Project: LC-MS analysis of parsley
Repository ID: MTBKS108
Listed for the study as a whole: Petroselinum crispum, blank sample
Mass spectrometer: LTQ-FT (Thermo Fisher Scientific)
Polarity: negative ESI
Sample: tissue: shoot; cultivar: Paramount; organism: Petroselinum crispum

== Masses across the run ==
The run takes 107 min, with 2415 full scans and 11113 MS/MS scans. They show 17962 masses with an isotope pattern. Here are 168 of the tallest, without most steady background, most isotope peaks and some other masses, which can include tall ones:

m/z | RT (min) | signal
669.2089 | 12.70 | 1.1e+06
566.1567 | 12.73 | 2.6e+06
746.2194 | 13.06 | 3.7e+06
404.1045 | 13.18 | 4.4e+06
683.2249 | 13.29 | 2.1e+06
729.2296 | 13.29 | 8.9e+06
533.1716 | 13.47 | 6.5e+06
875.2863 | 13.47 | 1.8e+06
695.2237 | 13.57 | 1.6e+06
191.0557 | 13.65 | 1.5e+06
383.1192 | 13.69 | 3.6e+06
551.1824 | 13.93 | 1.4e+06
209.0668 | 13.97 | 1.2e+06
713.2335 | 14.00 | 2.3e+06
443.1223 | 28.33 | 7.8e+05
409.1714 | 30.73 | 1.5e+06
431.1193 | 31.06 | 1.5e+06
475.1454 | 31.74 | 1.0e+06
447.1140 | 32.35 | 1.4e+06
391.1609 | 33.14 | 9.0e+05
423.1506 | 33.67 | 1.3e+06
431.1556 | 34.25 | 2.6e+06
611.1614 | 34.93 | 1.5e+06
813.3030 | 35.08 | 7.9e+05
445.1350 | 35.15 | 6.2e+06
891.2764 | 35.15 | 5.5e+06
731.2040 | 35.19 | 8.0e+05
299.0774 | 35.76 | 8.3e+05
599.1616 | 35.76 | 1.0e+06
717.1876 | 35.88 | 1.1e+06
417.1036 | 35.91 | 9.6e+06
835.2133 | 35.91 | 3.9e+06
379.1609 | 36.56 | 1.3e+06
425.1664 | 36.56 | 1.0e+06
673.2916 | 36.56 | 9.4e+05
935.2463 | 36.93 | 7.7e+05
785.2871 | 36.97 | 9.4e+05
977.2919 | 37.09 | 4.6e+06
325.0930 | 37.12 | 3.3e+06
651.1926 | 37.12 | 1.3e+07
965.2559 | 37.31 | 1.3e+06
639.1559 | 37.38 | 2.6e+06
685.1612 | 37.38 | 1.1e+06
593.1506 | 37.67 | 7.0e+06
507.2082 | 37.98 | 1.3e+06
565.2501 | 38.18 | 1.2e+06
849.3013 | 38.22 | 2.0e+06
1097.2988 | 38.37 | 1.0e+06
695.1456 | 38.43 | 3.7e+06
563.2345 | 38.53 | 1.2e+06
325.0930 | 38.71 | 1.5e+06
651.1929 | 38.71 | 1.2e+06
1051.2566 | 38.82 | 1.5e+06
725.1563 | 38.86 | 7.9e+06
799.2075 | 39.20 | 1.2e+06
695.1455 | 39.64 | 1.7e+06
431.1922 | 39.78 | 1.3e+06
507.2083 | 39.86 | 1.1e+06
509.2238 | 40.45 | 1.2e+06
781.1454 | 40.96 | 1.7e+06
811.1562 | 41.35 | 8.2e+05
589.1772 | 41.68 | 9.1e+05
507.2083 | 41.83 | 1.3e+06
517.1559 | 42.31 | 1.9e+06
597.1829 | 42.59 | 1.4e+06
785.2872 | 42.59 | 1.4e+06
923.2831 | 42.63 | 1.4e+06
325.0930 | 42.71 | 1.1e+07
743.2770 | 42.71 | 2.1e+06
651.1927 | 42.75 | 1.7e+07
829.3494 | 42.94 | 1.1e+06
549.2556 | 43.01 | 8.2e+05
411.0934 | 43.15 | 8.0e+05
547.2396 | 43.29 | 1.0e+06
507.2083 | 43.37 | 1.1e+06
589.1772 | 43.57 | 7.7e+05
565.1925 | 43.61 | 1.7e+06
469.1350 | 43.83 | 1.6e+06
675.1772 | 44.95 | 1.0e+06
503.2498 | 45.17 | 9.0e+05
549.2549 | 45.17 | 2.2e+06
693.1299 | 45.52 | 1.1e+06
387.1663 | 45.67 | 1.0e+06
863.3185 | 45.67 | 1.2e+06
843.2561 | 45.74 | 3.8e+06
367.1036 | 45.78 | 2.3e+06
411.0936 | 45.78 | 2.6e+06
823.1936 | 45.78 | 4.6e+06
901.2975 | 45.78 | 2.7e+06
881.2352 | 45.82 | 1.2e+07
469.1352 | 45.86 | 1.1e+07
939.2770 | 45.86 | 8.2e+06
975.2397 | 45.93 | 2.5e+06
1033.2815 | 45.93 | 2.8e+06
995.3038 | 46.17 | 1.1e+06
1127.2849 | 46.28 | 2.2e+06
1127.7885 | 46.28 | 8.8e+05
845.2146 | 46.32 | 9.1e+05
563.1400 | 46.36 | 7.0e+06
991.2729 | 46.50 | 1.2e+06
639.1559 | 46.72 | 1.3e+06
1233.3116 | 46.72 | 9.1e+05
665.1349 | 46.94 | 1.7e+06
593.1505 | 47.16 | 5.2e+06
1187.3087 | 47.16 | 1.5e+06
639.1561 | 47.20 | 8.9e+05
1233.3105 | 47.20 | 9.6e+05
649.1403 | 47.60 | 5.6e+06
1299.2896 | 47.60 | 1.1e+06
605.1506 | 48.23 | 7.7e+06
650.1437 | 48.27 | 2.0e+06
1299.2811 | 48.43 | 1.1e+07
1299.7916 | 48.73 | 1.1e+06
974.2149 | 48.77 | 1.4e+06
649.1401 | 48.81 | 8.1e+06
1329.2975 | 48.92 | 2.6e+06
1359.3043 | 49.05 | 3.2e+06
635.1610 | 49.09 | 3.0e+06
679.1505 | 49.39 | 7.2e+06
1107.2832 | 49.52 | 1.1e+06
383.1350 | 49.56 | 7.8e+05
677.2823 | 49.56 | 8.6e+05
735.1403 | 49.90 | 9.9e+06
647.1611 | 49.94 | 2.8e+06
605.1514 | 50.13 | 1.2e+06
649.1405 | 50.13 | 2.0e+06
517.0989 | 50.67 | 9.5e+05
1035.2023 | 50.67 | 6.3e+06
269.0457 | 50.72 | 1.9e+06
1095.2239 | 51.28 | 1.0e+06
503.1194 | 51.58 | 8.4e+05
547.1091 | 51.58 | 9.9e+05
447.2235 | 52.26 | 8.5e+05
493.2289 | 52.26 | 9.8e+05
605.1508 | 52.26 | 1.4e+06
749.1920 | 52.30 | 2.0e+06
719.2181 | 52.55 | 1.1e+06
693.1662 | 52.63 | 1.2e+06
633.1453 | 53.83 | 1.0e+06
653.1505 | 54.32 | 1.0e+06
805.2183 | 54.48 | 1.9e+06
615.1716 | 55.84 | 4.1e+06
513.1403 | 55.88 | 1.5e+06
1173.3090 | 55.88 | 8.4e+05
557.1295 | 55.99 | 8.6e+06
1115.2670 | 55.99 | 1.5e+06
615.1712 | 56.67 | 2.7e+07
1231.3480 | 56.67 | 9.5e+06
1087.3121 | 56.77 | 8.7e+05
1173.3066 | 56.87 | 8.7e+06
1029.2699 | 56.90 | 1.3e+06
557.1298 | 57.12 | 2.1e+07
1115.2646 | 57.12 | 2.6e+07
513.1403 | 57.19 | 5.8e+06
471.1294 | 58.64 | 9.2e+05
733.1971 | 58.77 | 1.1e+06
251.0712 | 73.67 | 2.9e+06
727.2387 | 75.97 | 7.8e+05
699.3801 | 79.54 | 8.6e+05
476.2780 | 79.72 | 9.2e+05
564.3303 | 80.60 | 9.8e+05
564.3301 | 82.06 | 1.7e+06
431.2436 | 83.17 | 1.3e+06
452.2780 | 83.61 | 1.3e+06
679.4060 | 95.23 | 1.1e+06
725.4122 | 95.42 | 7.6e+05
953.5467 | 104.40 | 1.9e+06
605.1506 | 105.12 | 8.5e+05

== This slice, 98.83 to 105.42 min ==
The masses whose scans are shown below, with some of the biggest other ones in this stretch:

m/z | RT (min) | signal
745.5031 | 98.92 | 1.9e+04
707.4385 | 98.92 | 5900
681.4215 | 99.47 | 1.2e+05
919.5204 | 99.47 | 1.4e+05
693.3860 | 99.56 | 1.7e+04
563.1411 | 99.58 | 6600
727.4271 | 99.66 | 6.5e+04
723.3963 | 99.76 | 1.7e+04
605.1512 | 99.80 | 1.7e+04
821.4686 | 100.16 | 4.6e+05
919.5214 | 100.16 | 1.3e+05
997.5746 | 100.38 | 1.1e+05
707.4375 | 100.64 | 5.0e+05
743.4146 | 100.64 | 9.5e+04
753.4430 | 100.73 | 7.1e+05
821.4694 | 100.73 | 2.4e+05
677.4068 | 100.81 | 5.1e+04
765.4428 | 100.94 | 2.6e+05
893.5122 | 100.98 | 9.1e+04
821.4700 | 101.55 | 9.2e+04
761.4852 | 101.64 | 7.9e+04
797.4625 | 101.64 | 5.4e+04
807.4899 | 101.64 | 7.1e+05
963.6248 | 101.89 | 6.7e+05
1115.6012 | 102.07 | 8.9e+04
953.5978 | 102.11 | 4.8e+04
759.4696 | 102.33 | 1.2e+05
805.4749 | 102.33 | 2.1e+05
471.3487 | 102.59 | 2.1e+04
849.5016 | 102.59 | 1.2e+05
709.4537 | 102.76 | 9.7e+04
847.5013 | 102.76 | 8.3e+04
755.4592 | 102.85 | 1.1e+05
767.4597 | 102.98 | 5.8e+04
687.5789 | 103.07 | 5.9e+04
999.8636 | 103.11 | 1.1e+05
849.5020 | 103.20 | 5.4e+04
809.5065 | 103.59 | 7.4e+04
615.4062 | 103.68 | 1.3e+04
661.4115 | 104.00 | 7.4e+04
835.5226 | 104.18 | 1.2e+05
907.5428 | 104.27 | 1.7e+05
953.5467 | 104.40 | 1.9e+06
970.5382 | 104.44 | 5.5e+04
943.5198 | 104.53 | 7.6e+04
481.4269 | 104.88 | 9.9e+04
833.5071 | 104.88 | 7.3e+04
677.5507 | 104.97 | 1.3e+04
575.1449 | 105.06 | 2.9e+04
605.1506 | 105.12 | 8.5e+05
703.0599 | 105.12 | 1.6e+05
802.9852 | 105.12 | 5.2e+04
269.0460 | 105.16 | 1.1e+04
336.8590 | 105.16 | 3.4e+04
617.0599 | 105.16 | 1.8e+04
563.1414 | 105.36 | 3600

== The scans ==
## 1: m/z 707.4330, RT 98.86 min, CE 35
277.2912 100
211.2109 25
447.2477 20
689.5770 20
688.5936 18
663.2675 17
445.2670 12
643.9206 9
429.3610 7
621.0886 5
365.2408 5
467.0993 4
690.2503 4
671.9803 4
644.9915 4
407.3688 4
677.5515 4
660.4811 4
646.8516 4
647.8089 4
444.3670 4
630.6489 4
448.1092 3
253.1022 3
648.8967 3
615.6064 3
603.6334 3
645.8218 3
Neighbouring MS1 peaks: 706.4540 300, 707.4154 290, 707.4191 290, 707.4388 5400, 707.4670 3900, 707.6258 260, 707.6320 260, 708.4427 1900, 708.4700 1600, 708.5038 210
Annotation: Formula candidates: C34H63N2O13- 0.12. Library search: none.

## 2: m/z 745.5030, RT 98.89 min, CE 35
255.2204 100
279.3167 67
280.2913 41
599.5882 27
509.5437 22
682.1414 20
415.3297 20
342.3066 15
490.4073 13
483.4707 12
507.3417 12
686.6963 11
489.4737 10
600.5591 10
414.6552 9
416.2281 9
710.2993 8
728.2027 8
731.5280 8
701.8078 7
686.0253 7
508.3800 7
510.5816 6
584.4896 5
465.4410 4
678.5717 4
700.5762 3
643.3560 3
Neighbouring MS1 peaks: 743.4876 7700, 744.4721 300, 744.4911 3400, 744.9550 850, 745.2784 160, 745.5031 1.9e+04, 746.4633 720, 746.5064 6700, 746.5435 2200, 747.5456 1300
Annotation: Best ion formula, uncertain: C40H74O10P-. Another ion of the same compound would help confirm this. Much of the strong signal is not assigned to this ion.

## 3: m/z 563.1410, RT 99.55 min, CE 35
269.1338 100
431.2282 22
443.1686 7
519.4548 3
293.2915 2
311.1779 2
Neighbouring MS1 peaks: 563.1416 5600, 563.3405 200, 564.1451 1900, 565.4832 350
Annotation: Ion C26H27O14-, likely [M-H]- of C26H28O14; structure open. This scan alone may not settle the call.
Possible structures for C26H28O14 [M-H]- (probability): Apiin, O=c1cc(-c2ccc(O)cc2)oc2cc(OC3OC(CO)C(O)C(O)C3OC3OCC(O)(CO)C3O)cc(O)c12: 0.17; O=c1cc(-c2ccc(O)cc2)oc2cc(OC3OC(CO)C(OC4OCC(O)(CO)C4O)C(O)C3O)cc(O)c12: 0.04; O=c1cc(-c2ccc(OC3OC(CO)C(OC4OC(CO)C(O)C4O)C(O)C3O)cc2)oc2cc(O)cc(O)c12: 0.03; none of these: 0.76
Annotated peaks: m/z 269.1338 C21H17-

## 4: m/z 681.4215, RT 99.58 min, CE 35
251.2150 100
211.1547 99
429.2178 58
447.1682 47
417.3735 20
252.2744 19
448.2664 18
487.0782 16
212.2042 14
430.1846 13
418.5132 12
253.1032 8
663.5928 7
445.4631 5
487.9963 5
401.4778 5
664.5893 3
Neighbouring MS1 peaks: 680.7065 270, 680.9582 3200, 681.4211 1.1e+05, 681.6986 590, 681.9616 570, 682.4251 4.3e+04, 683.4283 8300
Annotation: Best ion formula, uncertain: C37H61O11-. This scan alone may not settle the call. Much of the strong signal is not assigned to this ion.

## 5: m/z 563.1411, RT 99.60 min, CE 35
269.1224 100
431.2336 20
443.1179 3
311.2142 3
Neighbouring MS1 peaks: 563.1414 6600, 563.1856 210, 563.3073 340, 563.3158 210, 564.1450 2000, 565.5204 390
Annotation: Best ion formula, uncertain: C26H27O14-. This scan alone may not settle the call.

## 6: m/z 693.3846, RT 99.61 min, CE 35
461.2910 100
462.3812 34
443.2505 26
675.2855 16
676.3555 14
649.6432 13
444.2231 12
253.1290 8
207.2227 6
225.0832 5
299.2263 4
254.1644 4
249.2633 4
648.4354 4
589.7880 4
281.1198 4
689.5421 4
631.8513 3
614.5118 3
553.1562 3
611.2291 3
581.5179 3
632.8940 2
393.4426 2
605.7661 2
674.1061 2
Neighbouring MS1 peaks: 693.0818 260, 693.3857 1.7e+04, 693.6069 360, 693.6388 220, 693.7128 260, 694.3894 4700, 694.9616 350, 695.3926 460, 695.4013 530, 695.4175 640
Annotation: Formula candidates: C31H58N4O11P- 0.58. The first would be C31H59N4O11P as [M-H]-. Under C31H58N4O11P-: assigned ions: 676.3555 C31H55N3O11P-, 254.1644 C9H25N3O3P-, 253.1290 C10H21O7-. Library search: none.

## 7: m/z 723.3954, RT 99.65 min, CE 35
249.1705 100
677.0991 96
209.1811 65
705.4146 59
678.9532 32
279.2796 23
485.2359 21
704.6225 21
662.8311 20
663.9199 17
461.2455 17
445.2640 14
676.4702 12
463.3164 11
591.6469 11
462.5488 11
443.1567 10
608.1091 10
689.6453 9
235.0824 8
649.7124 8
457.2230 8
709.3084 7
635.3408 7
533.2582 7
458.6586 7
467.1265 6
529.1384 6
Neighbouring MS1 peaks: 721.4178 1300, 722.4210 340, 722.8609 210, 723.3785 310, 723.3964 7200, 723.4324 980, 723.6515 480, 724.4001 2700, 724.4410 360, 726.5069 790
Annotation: Best ion formula, uncertain: C38H59O13-. Much of the strong signal is not assigned to this ion.

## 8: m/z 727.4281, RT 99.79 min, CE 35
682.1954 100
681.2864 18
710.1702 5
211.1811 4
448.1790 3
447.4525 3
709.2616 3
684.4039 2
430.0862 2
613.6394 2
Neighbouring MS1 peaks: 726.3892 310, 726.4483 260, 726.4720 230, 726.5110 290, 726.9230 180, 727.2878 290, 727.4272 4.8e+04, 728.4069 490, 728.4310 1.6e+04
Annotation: Best ion formula, uncertain: C38H63O13-. Another ion of the same compound would help confirm this. Much of the strong signal is not assigned to this ion.

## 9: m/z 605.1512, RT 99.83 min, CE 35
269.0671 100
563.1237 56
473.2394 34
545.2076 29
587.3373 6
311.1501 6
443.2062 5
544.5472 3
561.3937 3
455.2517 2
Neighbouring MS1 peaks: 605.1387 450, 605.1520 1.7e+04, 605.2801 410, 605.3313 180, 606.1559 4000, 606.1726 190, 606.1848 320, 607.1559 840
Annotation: Best ion formula, uncertain: C28H29O15-. Much of the strong signal is not assigned to this ion.

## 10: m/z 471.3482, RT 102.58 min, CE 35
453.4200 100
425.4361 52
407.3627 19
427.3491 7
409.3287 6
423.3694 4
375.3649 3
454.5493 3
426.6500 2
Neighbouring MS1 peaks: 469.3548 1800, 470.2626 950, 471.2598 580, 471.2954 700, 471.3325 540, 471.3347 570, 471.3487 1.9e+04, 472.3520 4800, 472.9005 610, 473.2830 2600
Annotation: Best ion formula, uncertain: C30H47O4-. Much of the strong signal is not assigned to this ion.

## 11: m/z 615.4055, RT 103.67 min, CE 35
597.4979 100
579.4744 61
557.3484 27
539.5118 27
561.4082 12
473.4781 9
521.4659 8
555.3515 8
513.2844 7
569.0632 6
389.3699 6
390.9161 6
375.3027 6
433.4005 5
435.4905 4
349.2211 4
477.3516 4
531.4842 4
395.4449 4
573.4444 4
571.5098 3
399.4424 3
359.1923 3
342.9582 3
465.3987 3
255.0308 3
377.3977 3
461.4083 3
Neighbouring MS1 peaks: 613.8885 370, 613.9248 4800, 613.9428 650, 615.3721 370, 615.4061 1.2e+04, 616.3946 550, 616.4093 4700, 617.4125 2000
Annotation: Best ion formula, uncertain: C40H55O5-. Another ion of the same compound would help confirm this. Much of the strong signal is not assigned to this ion.

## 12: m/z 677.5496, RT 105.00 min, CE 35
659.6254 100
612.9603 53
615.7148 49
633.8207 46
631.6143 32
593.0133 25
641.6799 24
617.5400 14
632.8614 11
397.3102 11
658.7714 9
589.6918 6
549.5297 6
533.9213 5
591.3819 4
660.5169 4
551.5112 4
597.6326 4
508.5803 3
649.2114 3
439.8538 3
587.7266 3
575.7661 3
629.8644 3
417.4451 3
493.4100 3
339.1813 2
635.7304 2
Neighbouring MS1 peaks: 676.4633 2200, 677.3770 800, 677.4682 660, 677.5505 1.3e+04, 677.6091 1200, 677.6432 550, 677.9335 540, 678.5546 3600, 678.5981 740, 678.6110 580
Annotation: Likely inorganic or metal-containing ion.

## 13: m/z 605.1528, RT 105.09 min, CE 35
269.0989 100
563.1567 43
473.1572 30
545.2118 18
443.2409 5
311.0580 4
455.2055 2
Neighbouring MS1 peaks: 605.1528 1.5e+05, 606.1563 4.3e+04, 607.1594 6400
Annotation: Best ion formula, uncertain: C28H29O15-. This scan alone may not settle the call.

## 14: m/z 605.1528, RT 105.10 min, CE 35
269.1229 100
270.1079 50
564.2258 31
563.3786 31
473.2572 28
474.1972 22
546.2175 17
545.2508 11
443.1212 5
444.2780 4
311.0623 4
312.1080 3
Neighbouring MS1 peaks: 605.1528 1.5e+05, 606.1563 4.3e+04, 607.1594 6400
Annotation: Best ion formula, uncertain: C28H29O15-. This scan alone may not settle the call. Much of the strong signal is not assigned to this ion.

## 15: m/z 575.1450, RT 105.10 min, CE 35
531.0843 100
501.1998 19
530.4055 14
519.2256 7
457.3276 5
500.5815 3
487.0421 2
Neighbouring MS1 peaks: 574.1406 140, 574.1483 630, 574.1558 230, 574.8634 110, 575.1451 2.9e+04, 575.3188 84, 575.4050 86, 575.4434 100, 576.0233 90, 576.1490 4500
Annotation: Formula candidates: C24H33O12P2- 0.43. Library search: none.

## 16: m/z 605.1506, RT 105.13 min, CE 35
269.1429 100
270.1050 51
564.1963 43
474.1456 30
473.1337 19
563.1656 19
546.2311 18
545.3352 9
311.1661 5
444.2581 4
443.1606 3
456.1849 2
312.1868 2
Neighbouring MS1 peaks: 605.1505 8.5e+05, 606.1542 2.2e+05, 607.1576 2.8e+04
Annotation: Best ion formula, uncertain: C28H29O15-. This scan alone may not settle the call. Much of the strong signal is not assigned to this ion.

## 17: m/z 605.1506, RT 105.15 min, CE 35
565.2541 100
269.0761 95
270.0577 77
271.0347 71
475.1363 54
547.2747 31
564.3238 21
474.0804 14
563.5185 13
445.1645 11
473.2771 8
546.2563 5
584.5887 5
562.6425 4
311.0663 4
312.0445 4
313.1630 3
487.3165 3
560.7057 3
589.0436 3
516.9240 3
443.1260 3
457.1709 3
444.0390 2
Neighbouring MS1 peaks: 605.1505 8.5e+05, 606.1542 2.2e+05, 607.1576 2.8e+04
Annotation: Best ion formula, uncertain: C28H29O15-. This scan alone may not settle the call. Much of the strong signal is not assigned to this ion.

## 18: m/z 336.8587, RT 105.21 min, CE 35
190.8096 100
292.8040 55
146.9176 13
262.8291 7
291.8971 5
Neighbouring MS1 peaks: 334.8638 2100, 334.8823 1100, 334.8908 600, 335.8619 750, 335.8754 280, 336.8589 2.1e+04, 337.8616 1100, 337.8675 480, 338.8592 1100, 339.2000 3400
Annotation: Likely inorganic or metal-containing ion.

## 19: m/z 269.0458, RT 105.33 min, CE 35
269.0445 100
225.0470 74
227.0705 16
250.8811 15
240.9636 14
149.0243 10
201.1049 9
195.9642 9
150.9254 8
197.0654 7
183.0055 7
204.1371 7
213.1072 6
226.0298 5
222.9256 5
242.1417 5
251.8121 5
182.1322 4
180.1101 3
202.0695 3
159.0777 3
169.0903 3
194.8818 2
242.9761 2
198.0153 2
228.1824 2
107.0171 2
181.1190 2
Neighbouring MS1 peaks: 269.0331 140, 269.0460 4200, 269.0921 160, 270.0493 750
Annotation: Best ion formula, uncertain: C15H9O5-. Much of the strong signal is not assigned to this ion.

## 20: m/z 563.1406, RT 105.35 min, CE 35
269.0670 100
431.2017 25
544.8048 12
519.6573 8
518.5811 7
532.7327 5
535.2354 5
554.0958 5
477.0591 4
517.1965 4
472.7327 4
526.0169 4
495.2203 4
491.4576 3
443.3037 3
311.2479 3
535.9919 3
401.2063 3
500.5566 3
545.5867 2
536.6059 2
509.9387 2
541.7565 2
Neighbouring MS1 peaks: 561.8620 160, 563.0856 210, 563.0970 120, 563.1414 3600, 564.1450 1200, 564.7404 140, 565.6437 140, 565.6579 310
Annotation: Best ion formula, uncertain: C26H27O14-.
Possible structures for C26H28O14 [M-H]- (probability): Schaftoside, O=c1cc(-c2ccc(O)cc2)oc2c(C3OCC(O)C(O)C3O)c(O)c(C3OC(CO)C(O)C(O)C3O)c(O)c12: 0.09; Apiin, O=c1cc(-c2ccc(O)cc2)oc2cc(OC3OC(CO)C(O)C(O)C3OC3OCC(O)(CO)C3O)cc(O)c12: 0.03; none of these: 0.88
Annotated peaks: m/z 269.0670 C12H13O7-

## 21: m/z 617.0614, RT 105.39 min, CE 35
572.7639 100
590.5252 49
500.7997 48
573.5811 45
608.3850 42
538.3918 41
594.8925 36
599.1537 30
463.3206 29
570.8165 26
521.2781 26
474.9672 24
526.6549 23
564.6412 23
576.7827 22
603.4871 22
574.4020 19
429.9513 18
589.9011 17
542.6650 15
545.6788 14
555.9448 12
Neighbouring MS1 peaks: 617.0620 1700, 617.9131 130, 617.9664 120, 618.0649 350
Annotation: Likely inorganic or metal-containing ion.

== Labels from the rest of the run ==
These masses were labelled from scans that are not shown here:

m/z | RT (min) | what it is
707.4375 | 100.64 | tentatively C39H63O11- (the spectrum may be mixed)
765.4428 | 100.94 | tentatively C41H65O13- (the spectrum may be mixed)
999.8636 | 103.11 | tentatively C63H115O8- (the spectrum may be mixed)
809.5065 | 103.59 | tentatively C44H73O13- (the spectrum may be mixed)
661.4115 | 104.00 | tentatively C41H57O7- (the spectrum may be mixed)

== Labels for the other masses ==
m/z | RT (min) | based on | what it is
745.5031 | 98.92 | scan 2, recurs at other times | tentatively C40H74O10P- (the spectrum may be mixed) (perhaps background, or a peak's tail)
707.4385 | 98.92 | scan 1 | not assigned
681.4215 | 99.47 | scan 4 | tentatively C37H61O11- (the spectrum may be mixed)
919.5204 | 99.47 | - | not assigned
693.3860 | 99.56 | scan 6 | not assigned
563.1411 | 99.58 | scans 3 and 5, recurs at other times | probably C26H28O14 [M-H]- (perhaps background, or a peak's tail)
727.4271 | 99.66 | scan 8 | tentatively C38H63O13- (the spectrum may be mixed)
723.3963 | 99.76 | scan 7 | tentatively C38H59O13- (the spectrum may be mixed)
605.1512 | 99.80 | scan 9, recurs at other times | tentatively C28H29O15- (the spectrum may be mixed) (perhaps background, or a peak's tail)
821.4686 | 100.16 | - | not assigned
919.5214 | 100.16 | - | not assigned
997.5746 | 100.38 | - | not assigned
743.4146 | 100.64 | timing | probably [M+Cl]- of the molecule that gives 707.4375 (tentatively C39H64O11)
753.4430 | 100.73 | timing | probably [M+HCOO]- of the molecule that gives 707.4375 (tentatively C39H64O11)
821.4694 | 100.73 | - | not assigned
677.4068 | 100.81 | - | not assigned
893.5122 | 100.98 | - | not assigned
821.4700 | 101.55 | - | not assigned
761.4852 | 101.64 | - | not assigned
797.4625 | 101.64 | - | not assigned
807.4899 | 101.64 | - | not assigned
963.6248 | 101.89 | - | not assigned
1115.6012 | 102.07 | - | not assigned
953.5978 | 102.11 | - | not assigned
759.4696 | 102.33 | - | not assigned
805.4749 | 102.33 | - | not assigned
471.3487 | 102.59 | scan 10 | tentatively C30H47O4- (the spectrum may be mixed)
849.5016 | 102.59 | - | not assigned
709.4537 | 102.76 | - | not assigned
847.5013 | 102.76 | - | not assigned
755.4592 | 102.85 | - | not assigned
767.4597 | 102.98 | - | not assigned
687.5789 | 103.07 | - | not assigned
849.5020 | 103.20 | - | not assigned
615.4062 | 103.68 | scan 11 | tentatively C40H55O5- (the spectrum may be mixed)
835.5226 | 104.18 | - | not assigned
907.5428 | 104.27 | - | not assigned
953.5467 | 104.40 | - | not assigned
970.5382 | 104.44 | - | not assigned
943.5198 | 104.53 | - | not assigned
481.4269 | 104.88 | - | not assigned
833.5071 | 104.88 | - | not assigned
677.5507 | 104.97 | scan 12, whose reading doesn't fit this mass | not assigned
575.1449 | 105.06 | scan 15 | not assigned
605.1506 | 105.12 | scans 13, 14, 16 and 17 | tentatively C28H29O15-
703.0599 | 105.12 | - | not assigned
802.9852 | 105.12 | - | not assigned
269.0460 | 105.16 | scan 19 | tentatively C15H9O5- (the spectrum may be mixed)
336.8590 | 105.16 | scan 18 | probably an inorganic or metal-containing ion
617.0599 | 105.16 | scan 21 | probably an inorganic or metal-containing ion
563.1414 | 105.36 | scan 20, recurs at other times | tentatively C26H27O14- (perhaps background, or a peak's tail)

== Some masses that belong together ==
- At 100.64 min, 3 masses probably come from one molecule, C39H64O11: 707.4375 [M-H]-, 753.4430 [M+HCOO]- and 743.4146 [M+Cl]-.